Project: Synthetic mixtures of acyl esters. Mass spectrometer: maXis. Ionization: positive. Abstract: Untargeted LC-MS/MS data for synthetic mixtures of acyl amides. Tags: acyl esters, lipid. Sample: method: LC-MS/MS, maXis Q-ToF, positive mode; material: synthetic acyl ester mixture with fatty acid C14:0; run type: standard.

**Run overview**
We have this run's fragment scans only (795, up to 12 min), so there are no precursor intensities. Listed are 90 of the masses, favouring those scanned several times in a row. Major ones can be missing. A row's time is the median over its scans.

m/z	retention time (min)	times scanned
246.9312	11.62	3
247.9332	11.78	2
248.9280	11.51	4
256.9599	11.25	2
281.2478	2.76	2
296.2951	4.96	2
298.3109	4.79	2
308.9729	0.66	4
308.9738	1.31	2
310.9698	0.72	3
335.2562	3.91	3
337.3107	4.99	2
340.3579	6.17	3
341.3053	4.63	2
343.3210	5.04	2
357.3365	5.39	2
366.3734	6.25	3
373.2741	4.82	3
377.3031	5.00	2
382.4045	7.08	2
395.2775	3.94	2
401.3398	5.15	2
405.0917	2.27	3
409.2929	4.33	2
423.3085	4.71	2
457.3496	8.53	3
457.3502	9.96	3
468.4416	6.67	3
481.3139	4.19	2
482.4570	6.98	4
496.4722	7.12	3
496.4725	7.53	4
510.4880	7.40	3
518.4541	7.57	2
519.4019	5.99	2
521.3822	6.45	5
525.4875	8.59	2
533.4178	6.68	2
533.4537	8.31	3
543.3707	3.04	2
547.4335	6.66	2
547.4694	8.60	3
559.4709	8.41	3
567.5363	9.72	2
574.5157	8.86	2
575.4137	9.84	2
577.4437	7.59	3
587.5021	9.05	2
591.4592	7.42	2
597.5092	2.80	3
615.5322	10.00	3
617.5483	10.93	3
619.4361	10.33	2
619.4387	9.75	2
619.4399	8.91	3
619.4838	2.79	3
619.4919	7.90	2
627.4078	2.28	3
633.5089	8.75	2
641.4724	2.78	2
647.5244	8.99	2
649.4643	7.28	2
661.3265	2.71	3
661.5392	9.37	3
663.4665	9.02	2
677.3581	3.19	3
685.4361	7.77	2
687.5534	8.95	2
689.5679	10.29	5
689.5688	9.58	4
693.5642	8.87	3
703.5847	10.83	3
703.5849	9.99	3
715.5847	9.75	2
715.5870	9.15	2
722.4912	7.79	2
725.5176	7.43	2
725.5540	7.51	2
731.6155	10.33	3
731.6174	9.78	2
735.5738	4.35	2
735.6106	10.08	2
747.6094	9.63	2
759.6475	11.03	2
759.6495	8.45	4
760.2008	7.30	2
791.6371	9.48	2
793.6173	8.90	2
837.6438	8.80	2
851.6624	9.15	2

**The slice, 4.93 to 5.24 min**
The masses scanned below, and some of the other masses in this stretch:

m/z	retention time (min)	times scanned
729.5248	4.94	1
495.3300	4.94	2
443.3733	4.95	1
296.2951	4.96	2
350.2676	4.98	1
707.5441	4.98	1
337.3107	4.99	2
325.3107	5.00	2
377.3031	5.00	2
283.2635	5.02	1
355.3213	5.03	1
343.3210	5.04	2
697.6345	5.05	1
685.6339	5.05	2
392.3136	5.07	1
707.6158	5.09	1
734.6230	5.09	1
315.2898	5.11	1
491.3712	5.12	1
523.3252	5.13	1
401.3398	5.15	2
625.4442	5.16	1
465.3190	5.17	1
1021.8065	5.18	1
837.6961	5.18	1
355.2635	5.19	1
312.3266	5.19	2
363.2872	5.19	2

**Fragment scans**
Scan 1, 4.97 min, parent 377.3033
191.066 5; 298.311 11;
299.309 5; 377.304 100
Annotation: The ion is C22H42NaO3+. This ion alone may not settle the call.

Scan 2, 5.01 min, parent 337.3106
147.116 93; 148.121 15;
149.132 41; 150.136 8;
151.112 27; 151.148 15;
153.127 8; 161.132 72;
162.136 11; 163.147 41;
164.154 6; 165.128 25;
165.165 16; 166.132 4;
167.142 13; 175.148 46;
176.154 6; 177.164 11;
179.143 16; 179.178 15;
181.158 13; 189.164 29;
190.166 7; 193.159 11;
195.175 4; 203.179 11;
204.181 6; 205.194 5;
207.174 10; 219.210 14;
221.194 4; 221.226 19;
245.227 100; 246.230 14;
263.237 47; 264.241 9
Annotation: Likely formula C22H40O2 ([M+H]+, ion C22H41O2+). Class: Fatty Acyls.
Peak assignments: 147.116 C11H15+; 149.132 C11H17+; 151.112 C10H15O+; 151.148 C11H19+; 153.127 C10H17O+; 161.132 C12H17+; 163.147 C12H19+; 165.128 C11H17O+; 167.142 C11H19O+; 175.148 C13H19+; 177.164 C13H21+; 179.143 C12H19O+; 181.158 C12H21O+; 193.159 C13H21O+; 207.174 C14H23O+; 221.226 C16H29+; 263.237 C18H31O+ loss of C4H10O

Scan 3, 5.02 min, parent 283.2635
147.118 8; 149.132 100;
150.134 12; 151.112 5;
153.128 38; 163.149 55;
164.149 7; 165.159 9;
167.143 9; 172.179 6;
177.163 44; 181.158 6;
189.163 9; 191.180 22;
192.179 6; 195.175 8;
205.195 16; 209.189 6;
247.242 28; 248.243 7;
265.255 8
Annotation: Likely formula C18H34O2 ([M+H]+, ion C18H35O2+). A better scan would help confirm this.
Peak assignments: 149.132 C11H17+; 151.112 C10H15O+; 153.128 C10H17O+; 167.143 C11H19O+; 181.158 C12H21O+; 195.175 C13H23O+ loss of C5H12O; 205.195 C15H25+; 247.242 C18H31+ loss of 2 H2O
Possible structures for C18H34O2 [M+H]+ (probability): CC(CCCC(C)(C)O)C1CCC2C(O)CCCC12C, p=0.12; other, p=0.88

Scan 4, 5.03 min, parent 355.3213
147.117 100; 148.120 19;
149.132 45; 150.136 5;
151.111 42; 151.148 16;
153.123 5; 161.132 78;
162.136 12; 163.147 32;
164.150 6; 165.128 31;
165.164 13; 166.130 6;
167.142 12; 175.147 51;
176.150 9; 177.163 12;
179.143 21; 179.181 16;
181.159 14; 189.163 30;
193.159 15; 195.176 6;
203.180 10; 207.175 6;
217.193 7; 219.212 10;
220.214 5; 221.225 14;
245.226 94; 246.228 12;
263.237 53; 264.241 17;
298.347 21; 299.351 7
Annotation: Likely formula C22H42O3 ([M+H]+, ion C22H43O3+). Class: Fatty Acyls.
Peak assignments: 147.117 C11H15+; 149.132 C11H17+; 151.111 C10H15O+; 151.148 C11H19+; 161.132 C12H17+; 165.128 C11H17O+; 165.164 C12H21+; 175.147 C13H19+; 179.143 C12H19O+; 181.159 C12H21O+; 189.163 C14H21+; 193.159 C13H21O+

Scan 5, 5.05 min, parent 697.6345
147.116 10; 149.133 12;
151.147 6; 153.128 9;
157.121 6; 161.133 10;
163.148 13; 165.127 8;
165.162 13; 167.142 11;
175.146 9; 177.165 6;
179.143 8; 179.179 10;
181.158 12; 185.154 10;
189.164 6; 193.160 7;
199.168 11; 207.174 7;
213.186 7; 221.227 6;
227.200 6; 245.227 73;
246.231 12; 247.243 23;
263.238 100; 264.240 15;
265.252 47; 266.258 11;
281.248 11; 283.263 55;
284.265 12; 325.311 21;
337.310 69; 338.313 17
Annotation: Formula candidates: C43H85O6+ 0.74. If right, neutral C43H84O6, [M+H]+. If C43H85O6+: fragments: 337.310 C22H41O2+, 325.311 C21H41O2+, 283.263 C18H35O2+, 281.248 C18H33O2+, 265.252 C18H33O+, 263.238 C18H31O+, 245.227 C18H29+, 227.200 C14H27O2+, 221.227 C16H29+, 207.174 C14H23O+, 199.168 C12H23O2+, 189.164 C14H21+, 185.154 C11H21O2+, 181.158 C12H21O+, 179.179 C13H23+, 179.143 C12H19O+, 167.142 C11H19O+, 165.127 C11H17O+, 163.148 C12H19+, 161.133 C12H17+, 153.128 C10H17O+, 151.147 C11H19+, 149.133 C11H17+, 147.116 C11H15+.

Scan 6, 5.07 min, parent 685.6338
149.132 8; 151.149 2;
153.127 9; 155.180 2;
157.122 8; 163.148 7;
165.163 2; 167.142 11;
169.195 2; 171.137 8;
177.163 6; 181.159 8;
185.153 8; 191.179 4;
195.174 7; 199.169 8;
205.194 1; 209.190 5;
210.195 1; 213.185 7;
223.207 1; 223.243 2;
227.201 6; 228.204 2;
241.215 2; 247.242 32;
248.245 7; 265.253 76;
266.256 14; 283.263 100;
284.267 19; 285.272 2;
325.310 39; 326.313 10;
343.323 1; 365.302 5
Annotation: The ion is C42H85O6+. Class: Fatty Acyls.
Peak assignments: 149.132 C11H17+; 153.127 C10H17O+; 157.122 C9H17O2+; 163.148 C12H19+; 167.142 C11H19O+; 171.137 C10H19O2+; 177.163 C13H21+; 181.159 C12H21O+; 185.153 C11H21O2+; 191.179 C14H23+; 195.174 C13H23O+; 199.169 C12H23O2+; 209.190 C14H25O+; 213.185 C13H25O2+; 227.201 C14H27O2+; 247.242 C18H31+; 265.253 C18H33O+; 283.263 C18H35O2+; 325.310 C21H41O2+

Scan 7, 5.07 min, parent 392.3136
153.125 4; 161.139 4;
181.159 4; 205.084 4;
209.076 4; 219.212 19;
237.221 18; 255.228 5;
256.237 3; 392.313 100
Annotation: The ion is C22H43NNaO3+. This ion alone may not settle the call.

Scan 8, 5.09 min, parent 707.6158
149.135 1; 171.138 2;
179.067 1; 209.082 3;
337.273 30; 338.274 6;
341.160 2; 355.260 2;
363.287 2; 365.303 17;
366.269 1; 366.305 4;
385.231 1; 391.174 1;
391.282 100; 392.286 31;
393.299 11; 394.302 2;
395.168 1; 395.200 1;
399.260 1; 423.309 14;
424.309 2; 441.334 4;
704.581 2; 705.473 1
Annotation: Tentative composition C42H84NaO6+. This ion alone may not settle the call.

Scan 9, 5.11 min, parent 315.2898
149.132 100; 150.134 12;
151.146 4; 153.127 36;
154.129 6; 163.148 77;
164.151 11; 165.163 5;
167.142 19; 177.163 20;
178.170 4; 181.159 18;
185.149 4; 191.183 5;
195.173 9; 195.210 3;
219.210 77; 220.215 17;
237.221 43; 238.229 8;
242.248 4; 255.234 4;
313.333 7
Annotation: Likely formula C19H38O3 ([M+H]+, ion C19H39O3+). Class: Fatty Acyls.
Peak assignments: 149.132 C11H17+; 153.127 C10H17O+; 163.148 C12H19+; 165.163 C12H21+; 219.210 C16H27+; 237.221 C16H29O+

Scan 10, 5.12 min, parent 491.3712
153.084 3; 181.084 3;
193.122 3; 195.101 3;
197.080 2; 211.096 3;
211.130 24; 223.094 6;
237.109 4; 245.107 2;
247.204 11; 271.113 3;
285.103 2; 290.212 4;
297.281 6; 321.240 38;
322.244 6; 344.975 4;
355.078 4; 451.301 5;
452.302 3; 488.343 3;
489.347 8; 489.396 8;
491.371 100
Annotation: No annotation.

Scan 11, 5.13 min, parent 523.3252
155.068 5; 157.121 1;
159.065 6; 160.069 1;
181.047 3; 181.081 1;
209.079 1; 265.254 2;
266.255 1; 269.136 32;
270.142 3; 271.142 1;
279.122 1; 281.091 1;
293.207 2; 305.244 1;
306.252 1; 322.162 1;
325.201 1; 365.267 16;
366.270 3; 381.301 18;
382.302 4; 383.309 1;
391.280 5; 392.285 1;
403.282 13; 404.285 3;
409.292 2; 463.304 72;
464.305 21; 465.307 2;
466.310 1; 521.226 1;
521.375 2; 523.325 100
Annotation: [M+Na]+ of C27H48O8; a weak lead is 2,3-diacetyloxypropyl 12-acetyloxyoctadecanoate, CCCCCCC(CCCCCCCCCCC(=O)OCC(COC(C)=O)OC(C)=O)OC(C)=O or something close to it.
Peak assignments: 155.068 C6H12NaO3+; 159.065 C7H11O4+; 181.047 C7H10NaO4+; 269.136 C12H22NaO5+; 403.282 C23H40NaO4+; 463.304 C25H44NaO6+ loss of C2H4O2; 523.325 C27H48NaO8+ (precursor)
Possible structures for C27H48O8 [M+Na]+ (probability): 2,3-diacetyloxypropyl 12-acetyloxyoctadecanoate, CCCCCCC(CCCCCCCCCCC(=O)OCC(COC(C)=O)OC(C)=O)OC(C)=O, p=0.37; 1,3-diacetyloxypropan-2-yl 12-acetyloxyoctadecanoate, CCCCCCC(CCCCCCCCCCC(=O)OC(COC(C)=O)COC(C)=O)OC(C)=O, p=0.07; CCCCCCCC(CCCCCCCCCC(=O)OCC(COC(C)=O)OC(C)=O)OC(C)=O, p=0.06; 2,3-diacetyloxypropyl 3-acetyloxyoctadecanoate, CCCCCCCCCCCCCCCC(CC(=O)OCC(COC(C)=O)OC(C)=O)OC(C)=O, p=0.03; other, p=0.47

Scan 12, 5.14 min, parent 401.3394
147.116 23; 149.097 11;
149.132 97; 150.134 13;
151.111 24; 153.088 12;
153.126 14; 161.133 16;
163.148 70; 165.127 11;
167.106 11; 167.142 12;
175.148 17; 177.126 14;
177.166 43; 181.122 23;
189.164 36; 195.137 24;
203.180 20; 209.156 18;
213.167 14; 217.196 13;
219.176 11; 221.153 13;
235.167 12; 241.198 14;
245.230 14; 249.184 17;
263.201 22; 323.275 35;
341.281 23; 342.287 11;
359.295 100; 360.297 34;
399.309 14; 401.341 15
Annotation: Low-mass fragments fit 165.127 C11H17O+, 163.148 C12H19+, 161.133 C12H17+, 149.132 C11H17+.

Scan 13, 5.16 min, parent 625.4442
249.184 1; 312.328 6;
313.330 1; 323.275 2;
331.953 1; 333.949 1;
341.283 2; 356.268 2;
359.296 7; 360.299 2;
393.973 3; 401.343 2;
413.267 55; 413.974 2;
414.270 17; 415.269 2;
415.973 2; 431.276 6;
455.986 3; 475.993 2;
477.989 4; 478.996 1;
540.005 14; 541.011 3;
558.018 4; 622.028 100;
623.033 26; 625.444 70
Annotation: Tentative composition C37H62NaO6+. This ion alone may not settle the call.

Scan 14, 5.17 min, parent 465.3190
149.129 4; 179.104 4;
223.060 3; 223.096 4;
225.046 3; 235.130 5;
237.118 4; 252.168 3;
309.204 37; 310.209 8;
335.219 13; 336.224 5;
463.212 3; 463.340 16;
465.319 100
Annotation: Tentative composition C25H46NaO6+. A better scan would help confirm this.
Peak assignments: 179.104 C9H16NaO2+; 223.096 C12H15O4+; 235.130 C12H20NaO3+; 309.204 C16H30NaO4+; 335.219 C18H32NaO4+; 465.319 C25H46NaO6+ (precursor)

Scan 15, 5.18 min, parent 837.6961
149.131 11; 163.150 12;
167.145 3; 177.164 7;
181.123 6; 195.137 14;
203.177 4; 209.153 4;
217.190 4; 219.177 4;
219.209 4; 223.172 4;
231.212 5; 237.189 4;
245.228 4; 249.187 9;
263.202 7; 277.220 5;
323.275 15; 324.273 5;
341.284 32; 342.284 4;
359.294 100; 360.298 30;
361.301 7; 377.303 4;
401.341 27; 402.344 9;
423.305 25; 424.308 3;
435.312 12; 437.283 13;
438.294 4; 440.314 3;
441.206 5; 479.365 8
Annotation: Tentative composition C54H93O6+.
Peak assignments: 177.164 C13H21+; 181.123 C11H17O2+; 209.153 C13H21O2+; 341.284 C24H37O+; 359.294 C24H39O2+; 401.341 C27H45O2+; 423.305 C32H39+; 437.283 C32H37O+

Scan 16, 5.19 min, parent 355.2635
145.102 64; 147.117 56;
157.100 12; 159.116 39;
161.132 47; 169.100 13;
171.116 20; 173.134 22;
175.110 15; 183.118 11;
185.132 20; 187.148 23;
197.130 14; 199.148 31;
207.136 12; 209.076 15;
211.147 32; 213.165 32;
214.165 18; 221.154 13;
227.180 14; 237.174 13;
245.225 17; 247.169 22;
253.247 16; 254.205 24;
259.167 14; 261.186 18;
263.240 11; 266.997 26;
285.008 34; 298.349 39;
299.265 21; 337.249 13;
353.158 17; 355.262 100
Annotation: The ion is C24H35O2+.

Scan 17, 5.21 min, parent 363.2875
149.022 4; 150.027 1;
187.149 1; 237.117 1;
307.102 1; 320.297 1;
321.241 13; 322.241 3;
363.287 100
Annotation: Tentative composition C21H40NaO3+. A better scan would help confirm this.

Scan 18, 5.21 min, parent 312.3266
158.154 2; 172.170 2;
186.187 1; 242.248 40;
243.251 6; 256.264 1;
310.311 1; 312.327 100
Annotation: [M+H]+ of C20H41NO; a weak lead is amylamine-C15:0, CCCCCCCCCCCCCCC(=O)NCCCCC or something close to it. Class: Fatty Acyls.
Peak assignments: 158.154 C9H20NO+; 172.170 C10H22NO+; 242.248 C15H32NO+ loss of C5H10; 312.327 C20H42NO+ (precursor)

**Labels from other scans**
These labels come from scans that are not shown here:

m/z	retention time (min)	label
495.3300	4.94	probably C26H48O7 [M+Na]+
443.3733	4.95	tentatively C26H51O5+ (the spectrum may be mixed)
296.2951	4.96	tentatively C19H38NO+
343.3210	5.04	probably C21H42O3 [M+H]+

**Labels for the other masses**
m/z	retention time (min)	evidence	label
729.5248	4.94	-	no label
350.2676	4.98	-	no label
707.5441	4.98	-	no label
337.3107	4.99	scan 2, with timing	probably [M+H-H2O]+ of the molecule that gives 355.3213 (C22H42O3)
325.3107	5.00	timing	probably [M+H-H2O]+ of the molecule that gives 343.3210 (C21H42O3)
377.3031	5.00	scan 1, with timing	probably [M+Na]+ of the molecule that gives 355.3213 (C22H42O3)
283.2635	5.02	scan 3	probably C18H34O2 [M+H]+
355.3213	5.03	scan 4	probably C22H42O3 [M+H]+
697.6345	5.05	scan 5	no label
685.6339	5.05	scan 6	C42H85O6+
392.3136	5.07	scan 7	probably C22H43NNaO3+
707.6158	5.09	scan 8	tentatively C42H84NaO6+
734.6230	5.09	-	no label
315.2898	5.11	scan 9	probably C19H38O3 [M+H]+
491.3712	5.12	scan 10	no label
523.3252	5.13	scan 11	tentatively 2,3-diacetyloxypropyl 12-acetyloxyoctadecanoate or an isomer, C27H48O8 [M+Na]+
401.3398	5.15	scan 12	no label
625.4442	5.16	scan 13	tentatively C37H62NaO6+
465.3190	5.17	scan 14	tentatively C25H46NaO6+
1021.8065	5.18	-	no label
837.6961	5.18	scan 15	tentatively C54H93O6+
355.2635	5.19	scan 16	probably C24H35O2+
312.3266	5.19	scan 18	tentatively amylamine-C15:0 or an isomer, C20H41NO [M+H]+
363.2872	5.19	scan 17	tentatively C21H40NaO3+

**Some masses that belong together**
- At 5.03 min, 3 masses probably come from one molecule, C22H42O3: 355.3213 [M+H]+, 377.3031 [M+Na]+ and 337.3107 [M+H-H2O]+.
- At 5.04 min, 2 masses probably come from one molecule, C21H42O3: 343.3210 [M+H]+ and 325.3107 [M+H-H2O]+.